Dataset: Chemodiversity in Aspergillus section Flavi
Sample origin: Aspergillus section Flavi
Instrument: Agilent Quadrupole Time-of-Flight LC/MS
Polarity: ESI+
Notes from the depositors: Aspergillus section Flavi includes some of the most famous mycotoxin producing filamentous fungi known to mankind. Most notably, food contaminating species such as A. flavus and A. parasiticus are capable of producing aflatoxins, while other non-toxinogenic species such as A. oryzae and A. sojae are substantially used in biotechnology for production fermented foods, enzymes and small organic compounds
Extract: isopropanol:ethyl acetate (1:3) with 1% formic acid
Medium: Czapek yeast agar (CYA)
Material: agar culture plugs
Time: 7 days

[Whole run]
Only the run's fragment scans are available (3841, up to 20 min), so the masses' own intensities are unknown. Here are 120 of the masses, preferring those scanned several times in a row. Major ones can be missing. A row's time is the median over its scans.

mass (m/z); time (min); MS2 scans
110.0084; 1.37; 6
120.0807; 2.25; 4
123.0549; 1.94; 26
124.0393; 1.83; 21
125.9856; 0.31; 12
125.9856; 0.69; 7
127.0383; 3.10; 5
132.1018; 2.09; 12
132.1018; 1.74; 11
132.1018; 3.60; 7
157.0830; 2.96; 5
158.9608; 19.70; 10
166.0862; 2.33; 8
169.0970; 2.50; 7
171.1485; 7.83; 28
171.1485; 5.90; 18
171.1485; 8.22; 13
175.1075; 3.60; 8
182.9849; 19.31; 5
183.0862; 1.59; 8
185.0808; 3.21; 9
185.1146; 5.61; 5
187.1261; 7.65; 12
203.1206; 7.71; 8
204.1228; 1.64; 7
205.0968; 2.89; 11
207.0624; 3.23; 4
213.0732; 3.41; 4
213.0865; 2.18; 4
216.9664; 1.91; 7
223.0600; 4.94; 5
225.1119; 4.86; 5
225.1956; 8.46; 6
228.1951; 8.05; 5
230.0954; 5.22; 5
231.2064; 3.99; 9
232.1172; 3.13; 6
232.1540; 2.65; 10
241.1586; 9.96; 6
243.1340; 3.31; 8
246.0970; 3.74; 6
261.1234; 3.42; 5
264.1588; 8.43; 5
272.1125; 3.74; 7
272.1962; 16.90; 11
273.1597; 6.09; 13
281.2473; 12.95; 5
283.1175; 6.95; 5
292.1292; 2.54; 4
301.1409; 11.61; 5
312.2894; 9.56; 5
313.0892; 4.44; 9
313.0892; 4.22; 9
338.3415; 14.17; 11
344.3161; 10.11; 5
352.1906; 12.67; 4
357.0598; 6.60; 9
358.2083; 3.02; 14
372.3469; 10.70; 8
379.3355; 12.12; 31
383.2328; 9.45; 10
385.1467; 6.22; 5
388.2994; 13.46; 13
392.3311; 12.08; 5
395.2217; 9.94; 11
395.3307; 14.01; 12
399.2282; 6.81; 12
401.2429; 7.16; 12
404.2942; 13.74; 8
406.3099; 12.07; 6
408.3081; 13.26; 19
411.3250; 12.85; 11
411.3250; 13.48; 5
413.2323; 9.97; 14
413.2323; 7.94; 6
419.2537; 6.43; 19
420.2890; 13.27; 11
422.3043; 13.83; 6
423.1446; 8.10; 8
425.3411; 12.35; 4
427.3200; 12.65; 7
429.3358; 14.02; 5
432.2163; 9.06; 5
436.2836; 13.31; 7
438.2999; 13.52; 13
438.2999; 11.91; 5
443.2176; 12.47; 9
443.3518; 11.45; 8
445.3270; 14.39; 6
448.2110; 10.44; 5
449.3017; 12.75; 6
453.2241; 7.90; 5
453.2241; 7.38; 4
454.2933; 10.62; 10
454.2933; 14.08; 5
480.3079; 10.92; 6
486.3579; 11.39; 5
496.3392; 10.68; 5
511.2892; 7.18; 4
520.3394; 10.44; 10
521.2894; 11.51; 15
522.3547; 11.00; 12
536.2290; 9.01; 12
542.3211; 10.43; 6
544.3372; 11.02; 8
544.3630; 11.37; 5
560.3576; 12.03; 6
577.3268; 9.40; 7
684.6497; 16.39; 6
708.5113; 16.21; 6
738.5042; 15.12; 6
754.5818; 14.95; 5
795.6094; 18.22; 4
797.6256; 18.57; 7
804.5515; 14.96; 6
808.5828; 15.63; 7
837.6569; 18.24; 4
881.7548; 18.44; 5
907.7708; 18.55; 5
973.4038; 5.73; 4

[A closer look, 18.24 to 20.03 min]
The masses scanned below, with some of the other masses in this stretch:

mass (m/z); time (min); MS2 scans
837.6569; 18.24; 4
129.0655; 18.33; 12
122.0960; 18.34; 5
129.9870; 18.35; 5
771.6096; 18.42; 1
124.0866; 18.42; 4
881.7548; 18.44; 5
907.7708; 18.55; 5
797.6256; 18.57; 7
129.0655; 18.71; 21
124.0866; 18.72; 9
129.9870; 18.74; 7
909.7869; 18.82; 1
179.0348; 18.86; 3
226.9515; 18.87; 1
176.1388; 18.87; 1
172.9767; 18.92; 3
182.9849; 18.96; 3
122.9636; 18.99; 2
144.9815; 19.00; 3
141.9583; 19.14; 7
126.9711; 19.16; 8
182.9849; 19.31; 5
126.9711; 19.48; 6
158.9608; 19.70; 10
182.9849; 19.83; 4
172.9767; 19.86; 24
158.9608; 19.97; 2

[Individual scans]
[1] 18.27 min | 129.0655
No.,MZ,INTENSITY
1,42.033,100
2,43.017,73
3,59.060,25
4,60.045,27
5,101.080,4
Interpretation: Ion formula probably C5H9N2O2+.
Peak formulas, by exact mass:
42.033: C2H4N+ (C3H5NO2 lost)
43.017: C2H3O+ (C3H6N2O lost)
59.060: C2H7N2+ (C3H2O2 lost)
60.045: C2H6NO+ (C3H3NO lost)
Structure candidates, most likely first:
0.09 CC(=O)NCC(N)C(=O)O as [M+H-H2O]+
0.04 N-(2-oxoazetidin-3-yl)acetamide, CC(=O)NC1CNC1=O as [M+H]+
0.87 none of these

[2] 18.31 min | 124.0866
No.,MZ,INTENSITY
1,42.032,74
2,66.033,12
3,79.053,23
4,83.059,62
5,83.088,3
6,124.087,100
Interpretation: The ion is C6H10N3+. A better scan would help confirm this.

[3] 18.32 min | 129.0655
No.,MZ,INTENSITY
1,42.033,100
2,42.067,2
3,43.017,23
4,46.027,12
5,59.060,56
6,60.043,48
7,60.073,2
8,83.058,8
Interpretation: The ion is C5H9N2O2+. A better scan would help confirm this.
Peak formulas, by exact mass:
42.033: C2H4N+ (C3H5NO2 lost)
59.060: C2H7N2+ (C3H2O2 lost)
60.043: C2H6NO+ (C3H3NO lost)

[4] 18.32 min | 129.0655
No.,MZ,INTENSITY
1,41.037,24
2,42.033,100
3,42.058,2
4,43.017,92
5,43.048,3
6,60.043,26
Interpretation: The ion is C5H9N2O2+. A better scan would help confirm this.

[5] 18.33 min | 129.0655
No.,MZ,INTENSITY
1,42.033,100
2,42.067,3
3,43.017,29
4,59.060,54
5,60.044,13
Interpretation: Ion formula probably C5H9N2O2+.
Peak formulas, by exact mass:
42.033: C2H4N+ (C3H5NO2 lost)
43.017: C2H3O+ (C3H6N2O lost)
59.060: C2H7N2+ (C3H2O2 lost)
60.044: C2H6NO+ (C3H3NO lost)
Structure candidates, most likely first:
0.09 CC(=O)NCC(N)C(=O)O as [M+H-H2O]+
0.04 N-(2-oxoazetidin-3-yl)acetamide, CC(=O)NC1CNC1=O as [M+H]+
0.87 none of these

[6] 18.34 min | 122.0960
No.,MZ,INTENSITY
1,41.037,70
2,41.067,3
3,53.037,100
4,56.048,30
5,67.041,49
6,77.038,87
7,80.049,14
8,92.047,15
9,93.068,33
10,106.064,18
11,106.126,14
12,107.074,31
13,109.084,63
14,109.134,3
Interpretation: The ion is C8H12N+.

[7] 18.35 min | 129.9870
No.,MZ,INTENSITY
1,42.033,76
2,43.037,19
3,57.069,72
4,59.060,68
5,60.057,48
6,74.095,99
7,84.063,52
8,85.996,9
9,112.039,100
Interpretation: Unassigned.

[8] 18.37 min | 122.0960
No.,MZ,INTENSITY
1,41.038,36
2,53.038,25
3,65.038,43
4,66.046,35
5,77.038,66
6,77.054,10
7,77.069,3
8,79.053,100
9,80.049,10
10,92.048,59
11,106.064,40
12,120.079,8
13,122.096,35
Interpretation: The ion is C8H12N+. A better scan would help confirm this.
Peak formulas, by exact mass:
41.038: C3H5+ (C5H7N lost)
53.038: C4H5+ (C4H7N lost)
65.038: C5H5+ (C3H7N lost)
77.038: C6H5+ (C2H7N lost)
80.049: C5H6N+ (C3H6 lost)
122.096: C8H12N+ precursor

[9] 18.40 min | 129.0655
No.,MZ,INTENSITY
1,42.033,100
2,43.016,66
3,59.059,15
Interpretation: The ion is C5H9N2O2+. A better scan would help confirm this.
Peak formulas, by exact mass:
42.033: C2H4N+ (C3H5NO2 lost)
59.059: C2H7N2+ (C3H2O2 lost)

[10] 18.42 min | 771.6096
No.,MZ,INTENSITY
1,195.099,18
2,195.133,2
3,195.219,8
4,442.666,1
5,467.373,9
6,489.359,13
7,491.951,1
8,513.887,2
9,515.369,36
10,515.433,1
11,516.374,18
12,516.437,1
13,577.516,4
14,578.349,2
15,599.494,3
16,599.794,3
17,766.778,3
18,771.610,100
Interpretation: Ion formula probably C46H84NaO7+.
Peak formulas, by exact mass:
195.099: C9H16NaO3+
467.373: C28H51O5+
515.369: C30H52NaO5+
771.610: C46H84NaO7+ precursor

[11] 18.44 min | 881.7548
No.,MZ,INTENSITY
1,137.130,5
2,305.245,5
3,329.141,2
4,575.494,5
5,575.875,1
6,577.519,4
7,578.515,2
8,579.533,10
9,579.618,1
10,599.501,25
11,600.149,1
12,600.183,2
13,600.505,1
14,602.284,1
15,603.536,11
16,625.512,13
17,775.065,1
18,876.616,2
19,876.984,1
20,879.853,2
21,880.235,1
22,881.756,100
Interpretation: Ion formula probably C55H102NaO6+.
Peak formulas, by exact mass:
305.245: C18H34NaO2+
577.519: C37H69O4+
603.536: C39H71O4+
881.756: C55H102NaO6+ precursor

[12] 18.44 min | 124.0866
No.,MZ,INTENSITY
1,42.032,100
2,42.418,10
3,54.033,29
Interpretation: The ion is C6H10N3+. A better scan would help confirm this.

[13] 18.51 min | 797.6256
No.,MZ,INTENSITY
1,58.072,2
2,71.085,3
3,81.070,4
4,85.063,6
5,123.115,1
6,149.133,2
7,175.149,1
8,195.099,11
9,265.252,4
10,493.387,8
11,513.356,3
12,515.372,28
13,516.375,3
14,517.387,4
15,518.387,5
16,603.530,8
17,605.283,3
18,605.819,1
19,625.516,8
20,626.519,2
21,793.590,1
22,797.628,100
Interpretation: Ion formula probably C48H86NaO7+.
Peak formulas, by exact mass:
71.085: C5H11+
81.070: C6H9+
195.099: C9H16NaO3+
265.252: C18H33O+
513.356: C30H50NaO5+
603.530: C37H72NaO4+ (C11H14O3 lost)
797.628: C48H86NaO7+ precursor

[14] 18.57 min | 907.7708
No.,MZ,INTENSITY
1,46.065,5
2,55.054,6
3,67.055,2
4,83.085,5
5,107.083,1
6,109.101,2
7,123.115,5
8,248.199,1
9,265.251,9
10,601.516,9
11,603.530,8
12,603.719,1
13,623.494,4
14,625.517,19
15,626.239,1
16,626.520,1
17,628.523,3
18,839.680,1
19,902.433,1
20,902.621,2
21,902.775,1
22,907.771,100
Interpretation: Ion formula probably C57H104NaO6+.
Peak formulas, by exact mass:
55.054: C4H7+
67.055: C5H7+
83.085: C6H11+
109.101: C8H13+
265.251: C18H33O+
603.530: C37H72NaO4+
907.771: C57H104NaO6+ precursor

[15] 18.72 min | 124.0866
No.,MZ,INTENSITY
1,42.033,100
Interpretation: The ion is C6H10N3+. A better scan would help confirm this.

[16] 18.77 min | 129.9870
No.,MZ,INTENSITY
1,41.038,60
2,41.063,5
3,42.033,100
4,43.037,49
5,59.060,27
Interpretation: Unassigned.

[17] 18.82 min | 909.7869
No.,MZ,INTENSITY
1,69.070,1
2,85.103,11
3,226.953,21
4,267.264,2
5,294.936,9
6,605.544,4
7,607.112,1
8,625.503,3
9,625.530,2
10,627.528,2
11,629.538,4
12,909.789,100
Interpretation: The ion is C59H105O6+. A better scan would help confirm this.

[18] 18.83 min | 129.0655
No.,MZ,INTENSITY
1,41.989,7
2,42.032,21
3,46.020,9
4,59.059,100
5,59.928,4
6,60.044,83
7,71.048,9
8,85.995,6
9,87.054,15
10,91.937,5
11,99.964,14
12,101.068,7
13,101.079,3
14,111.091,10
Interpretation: Ion formula probably C5H9N2O2+. A better scan would help confirm this.
Peak formulas, by exact mass:
59.059: C2H7N2+ (C3H2O2 lost)
60.044: C2H6NO+ (C3H3NO lost)
71.048: C4H7O+ (CH2N2O lost)

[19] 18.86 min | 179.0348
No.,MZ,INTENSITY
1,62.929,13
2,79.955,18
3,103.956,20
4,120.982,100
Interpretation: Reads as inorganic or metal-containing ion.

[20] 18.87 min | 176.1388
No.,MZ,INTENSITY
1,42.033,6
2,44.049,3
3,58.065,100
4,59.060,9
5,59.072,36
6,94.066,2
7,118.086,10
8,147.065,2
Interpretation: Ion formula probably C7H18N3O2+. The call may need more than this one scan.
Peak formulas, by exact mass:
42.033: C2H4N+ (C5H14N2O2 lost)
58.065: C3H8N+ (C4H10N2O2 lost)
59.060: C2H7N2+ (C5H11NO2 lost)
118.086: C5H12NO2+ (C2H6N2 lost)

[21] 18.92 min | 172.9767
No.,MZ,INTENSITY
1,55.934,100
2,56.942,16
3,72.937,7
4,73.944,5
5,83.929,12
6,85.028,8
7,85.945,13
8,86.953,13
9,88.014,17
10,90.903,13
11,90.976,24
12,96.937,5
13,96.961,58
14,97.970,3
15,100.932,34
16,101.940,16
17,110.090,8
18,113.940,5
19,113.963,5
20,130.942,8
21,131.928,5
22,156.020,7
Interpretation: Reads as inorganic or metal-containing ion.

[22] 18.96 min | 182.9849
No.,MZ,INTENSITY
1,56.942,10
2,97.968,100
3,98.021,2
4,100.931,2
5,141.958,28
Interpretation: Likely iron adduct ion: FeC5H7N2O2+.

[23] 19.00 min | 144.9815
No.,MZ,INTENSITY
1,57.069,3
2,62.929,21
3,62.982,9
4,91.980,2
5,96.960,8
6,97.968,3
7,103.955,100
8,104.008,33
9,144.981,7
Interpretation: Reads as inorganic or metal-containing ion.

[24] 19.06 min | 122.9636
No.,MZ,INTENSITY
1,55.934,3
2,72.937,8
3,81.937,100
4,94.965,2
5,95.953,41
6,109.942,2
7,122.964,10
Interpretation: Reads as inorganic or metal-containing ion.

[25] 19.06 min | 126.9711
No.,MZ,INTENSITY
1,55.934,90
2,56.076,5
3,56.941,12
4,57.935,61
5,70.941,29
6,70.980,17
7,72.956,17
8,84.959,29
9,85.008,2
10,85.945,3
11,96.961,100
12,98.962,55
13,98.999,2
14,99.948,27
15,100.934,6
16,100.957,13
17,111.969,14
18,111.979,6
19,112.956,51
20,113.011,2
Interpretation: Reads as inorganic or metal-containing ion.

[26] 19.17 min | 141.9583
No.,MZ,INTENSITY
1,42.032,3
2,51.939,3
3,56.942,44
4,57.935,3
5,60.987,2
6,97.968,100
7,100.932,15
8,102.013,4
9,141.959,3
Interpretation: Reads as inorganic or metal-containing ion.

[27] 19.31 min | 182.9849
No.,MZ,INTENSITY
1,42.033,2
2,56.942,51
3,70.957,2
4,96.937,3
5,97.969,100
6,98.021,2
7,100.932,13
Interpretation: Likely iron adduct ion: FeC5H7N2O2+.

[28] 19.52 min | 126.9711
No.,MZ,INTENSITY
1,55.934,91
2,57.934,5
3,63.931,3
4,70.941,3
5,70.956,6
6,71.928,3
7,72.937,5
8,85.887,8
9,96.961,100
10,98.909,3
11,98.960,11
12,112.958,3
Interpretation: Reads as inorganic or metal-containing ion.

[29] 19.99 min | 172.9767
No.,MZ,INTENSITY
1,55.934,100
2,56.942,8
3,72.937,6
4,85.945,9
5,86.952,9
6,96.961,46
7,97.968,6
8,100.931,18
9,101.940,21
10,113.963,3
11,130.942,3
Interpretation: Reads as inorganic or metal-containing ion.

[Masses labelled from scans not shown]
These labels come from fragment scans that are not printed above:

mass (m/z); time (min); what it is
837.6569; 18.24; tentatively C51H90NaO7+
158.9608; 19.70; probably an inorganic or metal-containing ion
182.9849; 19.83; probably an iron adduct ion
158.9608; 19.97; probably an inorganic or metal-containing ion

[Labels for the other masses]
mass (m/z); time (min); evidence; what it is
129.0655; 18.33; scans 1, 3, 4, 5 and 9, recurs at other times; tentatively C5H9N2O2+ (perhaps background, or a peak's tail)
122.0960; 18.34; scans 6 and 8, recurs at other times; probably C8H12N+ (perhaps background, or a peak's tail)
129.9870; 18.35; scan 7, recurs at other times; unassigned (perhaps background, or a peak's tail)
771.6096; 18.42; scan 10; tentatively C46H84NaO7+
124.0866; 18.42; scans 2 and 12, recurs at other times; probably C6H10N3+ (perhaps background, or a peak's tail)
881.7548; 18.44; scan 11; tentatively C55H102NaO6+
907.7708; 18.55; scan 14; tentatively C57H104NaO6+
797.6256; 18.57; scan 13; tentatively C48H86NaO7+
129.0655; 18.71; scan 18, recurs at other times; tentatively C5H9N2O2+ (perhaps background, or a peak's tail)
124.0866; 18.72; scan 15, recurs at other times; probably C6H10N3+ (perhaps background, or a peak's tail)
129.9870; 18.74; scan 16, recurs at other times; unassigned (perhaps background, or a peak's tail)
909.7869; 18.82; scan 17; probably C59H105O6+
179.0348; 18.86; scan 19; probably an inorganic or metal-containing ion
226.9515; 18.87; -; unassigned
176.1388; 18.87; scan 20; tentatively C7H18N3O2+
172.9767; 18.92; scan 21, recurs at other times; probably an inorganic or metal-containing ion (perhaps background, or a peak's tail)
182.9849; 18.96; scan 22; probably an iron adduct ion
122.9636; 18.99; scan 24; probably an inorganic or metal-containing ion
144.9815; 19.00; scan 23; probably an inorganic or metal-containing ion
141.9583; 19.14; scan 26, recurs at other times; probably an inorganic or metal-containing ion (perhaps background, or a peak's tail)
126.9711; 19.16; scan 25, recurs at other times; probably an inorganic or metal-containing ion (perhaps background, or a peak's tail)
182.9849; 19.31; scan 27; probably an iron adduct ion
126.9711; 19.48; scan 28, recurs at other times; probably an inorganic or metal-containing ion (perhaps background, or a peak's tail)
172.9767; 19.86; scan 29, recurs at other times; probably an inorganic or metal-containing ion (perhaps background, or a peak's tail)